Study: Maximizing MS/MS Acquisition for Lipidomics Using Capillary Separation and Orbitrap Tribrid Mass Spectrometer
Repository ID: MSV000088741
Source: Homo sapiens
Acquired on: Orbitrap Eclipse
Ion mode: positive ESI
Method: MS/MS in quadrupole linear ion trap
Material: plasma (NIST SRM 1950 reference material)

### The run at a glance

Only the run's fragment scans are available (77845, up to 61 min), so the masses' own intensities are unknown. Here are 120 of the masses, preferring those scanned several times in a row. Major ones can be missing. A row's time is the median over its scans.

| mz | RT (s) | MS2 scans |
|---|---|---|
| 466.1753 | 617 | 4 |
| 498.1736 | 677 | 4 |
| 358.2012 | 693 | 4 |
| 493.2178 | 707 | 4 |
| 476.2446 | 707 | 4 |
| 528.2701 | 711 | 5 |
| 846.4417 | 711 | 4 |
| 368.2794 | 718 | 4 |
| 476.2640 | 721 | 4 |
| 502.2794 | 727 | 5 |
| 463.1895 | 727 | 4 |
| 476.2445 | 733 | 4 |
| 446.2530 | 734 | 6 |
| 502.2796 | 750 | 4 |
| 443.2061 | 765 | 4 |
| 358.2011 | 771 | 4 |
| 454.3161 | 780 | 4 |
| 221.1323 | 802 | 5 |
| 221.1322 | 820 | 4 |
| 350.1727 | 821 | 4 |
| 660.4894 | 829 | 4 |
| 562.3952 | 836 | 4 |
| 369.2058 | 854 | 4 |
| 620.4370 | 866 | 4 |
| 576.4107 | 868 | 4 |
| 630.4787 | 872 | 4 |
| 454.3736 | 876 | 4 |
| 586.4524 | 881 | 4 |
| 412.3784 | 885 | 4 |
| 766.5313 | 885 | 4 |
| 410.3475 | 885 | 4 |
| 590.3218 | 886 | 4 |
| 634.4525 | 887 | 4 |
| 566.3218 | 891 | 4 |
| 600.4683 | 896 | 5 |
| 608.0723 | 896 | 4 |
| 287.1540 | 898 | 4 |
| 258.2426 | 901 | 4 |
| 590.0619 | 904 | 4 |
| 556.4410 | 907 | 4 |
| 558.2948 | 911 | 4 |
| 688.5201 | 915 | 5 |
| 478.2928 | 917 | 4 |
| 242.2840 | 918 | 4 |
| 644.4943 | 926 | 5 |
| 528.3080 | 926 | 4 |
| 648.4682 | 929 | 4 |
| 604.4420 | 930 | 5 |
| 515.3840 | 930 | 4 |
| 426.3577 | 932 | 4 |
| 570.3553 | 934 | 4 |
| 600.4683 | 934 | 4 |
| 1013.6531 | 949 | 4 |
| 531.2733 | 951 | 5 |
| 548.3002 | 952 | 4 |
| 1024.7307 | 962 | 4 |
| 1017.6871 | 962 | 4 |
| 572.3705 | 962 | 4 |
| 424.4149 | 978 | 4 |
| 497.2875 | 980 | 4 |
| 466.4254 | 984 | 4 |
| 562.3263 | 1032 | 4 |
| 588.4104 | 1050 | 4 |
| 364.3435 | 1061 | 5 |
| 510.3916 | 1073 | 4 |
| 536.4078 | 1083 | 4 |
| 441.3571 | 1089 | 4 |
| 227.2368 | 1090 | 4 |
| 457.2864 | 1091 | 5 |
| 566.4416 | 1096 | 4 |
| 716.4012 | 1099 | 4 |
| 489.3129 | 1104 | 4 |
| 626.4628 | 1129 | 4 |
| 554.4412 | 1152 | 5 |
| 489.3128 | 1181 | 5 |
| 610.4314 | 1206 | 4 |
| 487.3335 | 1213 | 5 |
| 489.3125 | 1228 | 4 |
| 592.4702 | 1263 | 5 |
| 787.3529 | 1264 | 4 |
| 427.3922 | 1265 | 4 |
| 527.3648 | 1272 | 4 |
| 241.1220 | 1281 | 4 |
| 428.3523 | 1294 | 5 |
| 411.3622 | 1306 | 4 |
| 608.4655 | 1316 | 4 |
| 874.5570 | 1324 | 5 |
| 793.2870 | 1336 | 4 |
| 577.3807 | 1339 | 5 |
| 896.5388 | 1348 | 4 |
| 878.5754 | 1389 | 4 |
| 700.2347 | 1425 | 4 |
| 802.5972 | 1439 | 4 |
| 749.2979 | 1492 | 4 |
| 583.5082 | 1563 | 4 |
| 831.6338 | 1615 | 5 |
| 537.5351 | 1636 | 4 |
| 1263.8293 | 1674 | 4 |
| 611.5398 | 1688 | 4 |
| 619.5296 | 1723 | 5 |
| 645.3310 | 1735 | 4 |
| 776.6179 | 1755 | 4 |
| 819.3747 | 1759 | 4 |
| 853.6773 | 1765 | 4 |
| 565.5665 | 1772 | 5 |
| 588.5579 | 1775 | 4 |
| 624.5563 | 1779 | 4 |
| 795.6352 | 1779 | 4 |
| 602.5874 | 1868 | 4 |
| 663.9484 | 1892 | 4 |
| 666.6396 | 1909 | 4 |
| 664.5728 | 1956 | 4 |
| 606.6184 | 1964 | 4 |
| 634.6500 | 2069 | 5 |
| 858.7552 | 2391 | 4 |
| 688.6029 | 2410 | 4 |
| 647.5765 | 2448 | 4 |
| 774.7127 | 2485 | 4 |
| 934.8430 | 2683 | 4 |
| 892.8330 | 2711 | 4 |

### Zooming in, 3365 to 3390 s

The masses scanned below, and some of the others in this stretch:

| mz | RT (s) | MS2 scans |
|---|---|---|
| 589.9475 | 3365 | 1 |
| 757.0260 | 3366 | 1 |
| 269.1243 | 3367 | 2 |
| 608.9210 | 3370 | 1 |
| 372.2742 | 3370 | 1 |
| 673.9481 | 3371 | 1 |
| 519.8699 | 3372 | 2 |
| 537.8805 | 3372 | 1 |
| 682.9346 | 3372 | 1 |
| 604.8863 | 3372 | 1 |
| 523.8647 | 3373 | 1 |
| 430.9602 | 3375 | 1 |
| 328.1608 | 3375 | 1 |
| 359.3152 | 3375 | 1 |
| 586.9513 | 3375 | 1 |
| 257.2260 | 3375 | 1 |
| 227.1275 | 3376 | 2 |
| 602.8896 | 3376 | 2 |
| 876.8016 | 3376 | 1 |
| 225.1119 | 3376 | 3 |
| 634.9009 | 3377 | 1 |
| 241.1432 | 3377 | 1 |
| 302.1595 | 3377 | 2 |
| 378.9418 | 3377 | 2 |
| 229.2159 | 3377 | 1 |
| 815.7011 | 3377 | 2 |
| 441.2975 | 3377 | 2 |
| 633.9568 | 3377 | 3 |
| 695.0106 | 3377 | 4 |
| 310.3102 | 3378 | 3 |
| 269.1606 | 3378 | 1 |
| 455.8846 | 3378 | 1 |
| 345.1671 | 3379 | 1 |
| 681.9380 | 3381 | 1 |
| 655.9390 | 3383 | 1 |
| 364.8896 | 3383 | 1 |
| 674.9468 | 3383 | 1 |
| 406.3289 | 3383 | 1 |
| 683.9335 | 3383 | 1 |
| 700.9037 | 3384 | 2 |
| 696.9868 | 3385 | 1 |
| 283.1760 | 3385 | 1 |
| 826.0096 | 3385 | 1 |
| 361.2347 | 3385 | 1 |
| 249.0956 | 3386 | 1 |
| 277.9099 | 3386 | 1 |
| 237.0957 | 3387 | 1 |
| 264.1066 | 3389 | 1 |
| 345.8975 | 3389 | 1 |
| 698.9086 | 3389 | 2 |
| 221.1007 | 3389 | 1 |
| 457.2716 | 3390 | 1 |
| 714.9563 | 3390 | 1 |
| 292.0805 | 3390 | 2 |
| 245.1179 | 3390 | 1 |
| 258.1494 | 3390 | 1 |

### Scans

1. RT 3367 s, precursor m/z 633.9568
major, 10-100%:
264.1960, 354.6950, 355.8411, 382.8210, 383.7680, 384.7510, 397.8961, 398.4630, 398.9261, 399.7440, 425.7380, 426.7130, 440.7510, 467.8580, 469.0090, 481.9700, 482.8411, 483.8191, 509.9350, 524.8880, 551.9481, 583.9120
Reads as inorganic or metal-containing ion. Confidence 0.65.

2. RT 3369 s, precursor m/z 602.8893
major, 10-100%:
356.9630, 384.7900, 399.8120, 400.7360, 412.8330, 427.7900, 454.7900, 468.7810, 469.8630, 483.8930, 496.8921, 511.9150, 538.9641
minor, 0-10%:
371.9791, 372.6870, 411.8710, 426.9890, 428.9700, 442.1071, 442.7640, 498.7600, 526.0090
Reads as inorganic or metal-containing ion. Confidence 0.65.

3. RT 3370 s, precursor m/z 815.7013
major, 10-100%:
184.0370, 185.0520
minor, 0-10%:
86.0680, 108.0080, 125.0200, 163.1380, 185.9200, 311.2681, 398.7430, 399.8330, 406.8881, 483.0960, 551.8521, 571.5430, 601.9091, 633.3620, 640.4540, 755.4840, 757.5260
Tentatively the lipid SM 42:1;O2 (C47H95N2O6P, [M+H]+). Confidence 0.57.
Assigned peaks: 311.2681 C18H35N2O2+ | 184.0370 C4H11NO5P+

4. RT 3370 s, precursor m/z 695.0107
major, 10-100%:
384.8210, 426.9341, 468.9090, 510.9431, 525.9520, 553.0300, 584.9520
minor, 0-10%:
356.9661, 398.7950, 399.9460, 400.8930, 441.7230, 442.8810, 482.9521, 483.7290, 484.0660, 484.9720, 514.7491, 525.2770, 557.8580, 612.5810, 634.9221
Reads as inorganic or metal-containing ion. Confidence 0.65.

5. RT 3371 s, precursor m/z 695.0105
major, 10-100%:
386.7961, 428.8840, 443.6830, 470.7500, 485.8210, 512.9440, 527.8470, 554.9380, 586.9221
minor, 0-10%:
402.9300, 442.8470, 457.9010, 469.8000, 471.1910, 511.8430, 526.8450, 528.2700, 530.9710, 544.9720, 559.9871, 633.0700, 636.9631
Reads as inorganic or metal-containing ion. Confidence 0.65.

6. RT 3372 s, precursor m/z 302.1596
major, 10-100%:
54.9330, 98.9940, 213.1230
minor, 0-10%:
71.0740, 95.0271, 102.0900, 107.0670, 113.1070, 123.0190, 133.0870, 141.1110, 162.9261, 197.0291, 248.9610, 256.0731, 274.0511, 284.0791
The ion is C14H24NO6+. This scan alone may not settle the call. Confidence 0.97.

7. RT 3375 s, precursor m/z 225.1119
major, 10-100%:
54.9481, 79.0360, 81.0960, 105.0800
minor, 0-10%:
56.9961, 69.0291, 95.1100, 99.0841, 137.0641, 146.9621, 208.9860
The ion is C12H17O4+. This scan alone may not settle the call.

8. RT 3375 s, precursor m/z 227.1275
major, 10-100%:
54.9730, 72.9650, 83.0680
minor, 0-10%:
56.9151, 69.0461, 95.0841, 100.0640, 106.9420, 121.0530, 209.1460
Tentative composition C12H19O4+. This scan alone may not settle the call. Some main peaks are unassigned, so the spectrum may be mixed.

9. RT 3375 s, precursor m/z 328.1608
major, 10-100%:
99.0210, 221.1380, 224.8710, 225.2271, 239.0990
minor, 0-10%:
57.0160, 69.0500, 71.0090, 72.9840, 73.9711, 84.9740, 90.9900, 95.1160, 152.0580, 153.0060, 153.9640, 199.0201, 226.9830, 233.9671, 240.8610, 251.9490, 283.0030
Tentative formulas, best first: C12H26NO9+ 0.09.

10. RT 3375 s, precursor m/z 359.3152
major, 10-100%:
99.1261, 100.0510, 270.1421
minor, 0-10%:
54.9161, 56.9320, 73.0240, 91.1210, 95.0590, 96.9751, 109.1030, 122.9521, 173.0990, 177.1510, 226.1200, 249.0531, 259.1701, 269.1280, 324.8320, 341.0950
The ion is C21H43O4+. This scan alone may not settle the call. Some main peaks are unassigned, so the spectrum may be mixed.

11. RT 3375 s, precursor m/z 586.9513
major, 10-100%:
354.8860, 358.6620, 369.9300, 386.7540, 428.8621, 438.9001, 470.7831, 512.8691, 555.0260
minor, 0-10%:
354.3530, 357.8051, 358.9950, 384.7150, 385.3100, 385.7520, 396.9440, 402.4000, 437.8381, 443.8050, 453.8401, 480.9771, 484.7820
Reads as inorganic or metal-containing ion. Confidence 0.65.

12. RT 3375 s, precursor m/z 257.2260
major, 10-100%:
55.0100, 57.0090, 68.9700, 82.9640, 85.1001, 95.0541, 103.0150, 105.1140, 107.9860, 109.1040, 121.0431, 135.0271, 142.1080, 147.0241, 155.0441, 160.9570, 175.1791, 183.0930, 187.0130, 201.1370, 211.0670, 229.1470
No confident match or formula.

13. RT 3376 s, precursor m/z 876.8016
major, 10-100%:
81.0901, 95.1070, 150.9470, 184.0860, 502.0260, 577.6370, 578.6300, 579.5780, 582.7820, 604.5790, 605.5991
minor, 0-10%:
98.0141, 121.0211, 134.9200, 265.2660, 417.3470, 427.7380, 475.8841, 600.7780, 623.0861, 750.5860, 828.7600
Tentative composition C55H106NO6+.

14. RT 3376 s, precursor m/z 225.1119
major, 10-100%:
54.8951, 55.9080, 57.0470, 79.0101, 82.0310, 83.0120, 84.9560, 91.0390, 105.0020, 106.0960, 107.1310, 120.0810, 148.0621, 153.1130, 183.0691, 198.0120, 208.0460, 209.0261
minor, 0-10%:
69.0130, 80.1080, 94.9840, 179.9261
No annotation.

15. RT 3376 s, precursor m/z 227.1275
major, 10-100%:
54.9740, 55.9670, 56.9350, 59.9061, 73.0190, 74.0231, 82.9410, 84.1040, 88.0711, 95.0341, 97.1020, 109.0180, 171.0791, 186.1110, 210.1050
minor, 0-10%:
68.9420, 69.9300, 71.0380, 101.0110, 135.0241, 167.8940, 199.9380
The ion is C12H19O4+. This scan alone may not settle the call. Some main peaks are unassigned, so the spectrum may be mixed.

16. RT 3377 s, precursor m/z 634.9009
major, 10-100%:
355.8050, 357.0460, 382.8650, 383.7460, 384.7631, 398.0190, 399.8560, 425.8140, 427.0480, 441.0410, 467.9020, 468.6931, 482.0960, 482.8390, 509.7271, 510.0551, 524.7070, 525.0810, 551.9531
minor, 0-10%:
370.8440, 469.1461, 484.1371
Reads as inorganic or metal-containing ion. Confidence 0.65.

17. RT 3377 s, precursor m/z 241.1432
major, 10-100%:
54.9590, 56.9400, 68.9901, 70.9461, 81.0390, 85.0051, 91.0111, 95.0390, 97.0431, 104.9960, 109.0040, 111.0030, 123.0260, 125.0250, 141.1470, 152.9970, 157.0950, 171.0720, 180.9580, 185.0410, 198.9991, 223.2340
No annotation.

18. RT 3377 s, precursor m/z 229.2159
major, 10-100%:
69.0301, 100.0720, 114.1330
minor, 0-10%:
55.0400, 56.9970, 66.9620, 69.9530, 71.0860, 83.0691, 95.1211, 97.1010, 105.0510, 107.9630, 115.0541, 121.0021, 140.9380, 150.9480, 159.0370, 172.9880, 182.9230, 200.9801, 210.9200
No annotation.

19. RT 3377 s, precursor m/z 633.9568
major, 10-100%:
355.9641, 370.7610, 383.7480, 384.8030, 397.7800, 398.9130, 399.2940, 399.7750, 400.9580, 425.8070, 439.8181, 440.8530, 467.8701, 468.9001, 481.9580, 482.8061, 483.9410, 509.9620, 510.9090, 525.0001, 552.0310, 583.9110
Reads as inorganic or metal-containing ion. Confidence 0.65.

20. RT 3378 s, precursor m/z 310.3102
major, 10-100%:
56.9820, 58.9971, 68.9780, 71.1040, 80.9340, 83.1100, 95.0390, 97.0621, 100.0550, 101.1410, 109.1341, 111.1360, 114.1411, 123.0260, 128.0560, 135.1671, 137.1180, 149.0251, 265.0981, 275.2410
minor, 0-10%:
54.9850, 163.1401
Not annotated.

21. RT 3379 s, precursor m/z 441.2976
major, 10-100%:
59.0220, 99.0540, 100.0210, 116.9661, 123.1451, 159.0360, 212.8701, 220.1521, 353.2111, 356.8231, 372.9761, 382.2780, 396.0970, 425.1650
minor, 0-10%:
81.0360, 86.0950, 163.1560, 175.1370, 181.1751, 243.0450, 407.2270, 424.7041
Tentative composition C26H42NaO4+. Another ion of the same compound would help confirm this. Some main peaks are unassigned, so the spectrum may be mixed.

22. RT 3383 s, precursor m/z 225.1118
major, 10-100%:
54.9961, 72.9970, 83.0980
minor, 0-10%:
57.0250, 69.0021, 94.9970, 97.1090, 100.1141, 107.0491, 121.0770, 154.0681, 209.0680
The ion is C12H17O4+. This scan alone may not settle the call. Some main peaks are unassigned, so the spectrum may be mixed.

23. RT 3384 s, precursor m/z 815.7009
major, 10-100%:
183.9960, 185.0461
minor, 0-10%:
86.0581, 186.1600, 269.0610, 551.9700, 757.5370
Tentative composition C47H96N2O6P+.

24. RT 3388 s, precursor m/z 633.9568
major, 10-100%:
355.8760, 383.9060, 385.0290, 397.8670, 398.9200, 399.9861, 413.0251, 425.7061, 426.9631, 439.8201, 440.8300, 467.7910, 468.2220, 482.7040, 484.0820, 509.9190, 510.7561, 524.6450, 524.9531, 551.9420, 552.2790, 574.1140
Reads as inorganic or metal-containing ion. Confidence 0.65.

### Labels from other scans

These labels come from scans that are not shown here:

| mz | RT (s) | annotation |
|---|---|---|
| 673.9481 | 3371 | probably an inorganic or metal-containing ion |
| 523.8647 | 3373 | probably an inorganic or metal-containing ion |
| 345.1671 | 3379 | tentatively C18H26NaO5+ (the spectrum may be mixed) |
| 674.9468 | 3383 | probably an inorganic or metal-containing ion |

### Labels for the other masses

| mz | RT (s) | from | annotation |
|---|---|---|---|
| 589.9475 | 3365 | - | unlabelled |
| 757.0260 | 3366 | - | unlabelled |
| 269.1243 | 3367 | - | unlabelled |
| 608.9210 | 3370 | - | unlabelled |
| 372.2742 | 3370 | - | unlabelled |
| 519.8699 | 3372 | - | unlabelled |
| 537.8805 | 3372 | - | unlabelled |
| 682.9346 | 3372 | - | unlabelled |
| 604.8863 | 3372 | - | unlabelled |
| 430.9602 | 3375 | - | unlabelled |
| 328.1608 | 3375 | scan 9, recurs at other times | unlabelled (perhaps background, or a peak's tail) |
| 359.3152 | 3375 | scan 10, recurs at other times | probably C21H43O4+ (the spectrum may be mixed) (perhaps background, or a peak's tail) |
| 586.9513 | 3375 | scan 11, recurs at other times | probably an inorganic or metal-containing ion (perhaps background, or a peak's tail) |
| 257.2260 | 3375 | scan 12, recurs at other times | unlabelled (perhaps background, or a peak's tail) |
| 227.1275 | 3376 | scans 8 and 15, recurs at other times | tentatively C12H19O4+ (the spectrum may be mixed) (perhaps background, or a peak's tail) |
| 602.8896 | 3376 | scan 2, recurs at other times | probably an inorganic or metal-containing ion (perhaps background, or a peak's tail) |
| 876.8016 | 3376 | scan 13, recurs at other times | tentatively C55H106NO6+ (perhaps background, or a peak's tail) |
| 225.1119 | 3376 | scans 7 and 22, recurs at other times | probably C12H17O4+ (perhaps background, or a peak's tail) |
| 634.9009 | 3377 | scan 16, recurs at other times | probably an inorganic or metal-containing ion (perhaps background, or a peak's tail) |
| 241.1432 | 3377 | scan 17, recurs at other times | unlabelled (perhaps background, or a peak's tail) |
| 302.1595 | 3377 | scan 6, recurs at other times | probably C14H24NO6+ (perhaps background, or a peak's tail) |
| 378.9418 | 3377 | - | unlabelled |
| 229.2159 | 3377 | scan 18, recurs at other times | unlabelled (perhaps background, or a peak's tail) |
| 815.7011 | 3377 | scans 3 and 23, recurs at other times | tentatively SM 42:1;O2, C47H95N2O6P [M+H]+ (perhaps background, or a peak's tail) |
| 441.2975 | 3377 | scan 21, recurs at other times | tentatively C26H42NaO4+ (the spectrum may be mixed) (perhaps background, or a peak's tail) |
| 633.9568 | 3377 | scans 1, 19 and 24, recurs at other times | probably an inorganic or metal-containing ion (perhaps background, or a peak's tail) |
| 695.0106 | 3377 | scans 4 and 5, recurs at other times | probably an inorganic or metal-containing ion (perhaps background, or a peak's tail) |
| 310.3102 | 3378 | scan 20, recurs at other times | unlabelled (perhaps background, or a peak's tail) |
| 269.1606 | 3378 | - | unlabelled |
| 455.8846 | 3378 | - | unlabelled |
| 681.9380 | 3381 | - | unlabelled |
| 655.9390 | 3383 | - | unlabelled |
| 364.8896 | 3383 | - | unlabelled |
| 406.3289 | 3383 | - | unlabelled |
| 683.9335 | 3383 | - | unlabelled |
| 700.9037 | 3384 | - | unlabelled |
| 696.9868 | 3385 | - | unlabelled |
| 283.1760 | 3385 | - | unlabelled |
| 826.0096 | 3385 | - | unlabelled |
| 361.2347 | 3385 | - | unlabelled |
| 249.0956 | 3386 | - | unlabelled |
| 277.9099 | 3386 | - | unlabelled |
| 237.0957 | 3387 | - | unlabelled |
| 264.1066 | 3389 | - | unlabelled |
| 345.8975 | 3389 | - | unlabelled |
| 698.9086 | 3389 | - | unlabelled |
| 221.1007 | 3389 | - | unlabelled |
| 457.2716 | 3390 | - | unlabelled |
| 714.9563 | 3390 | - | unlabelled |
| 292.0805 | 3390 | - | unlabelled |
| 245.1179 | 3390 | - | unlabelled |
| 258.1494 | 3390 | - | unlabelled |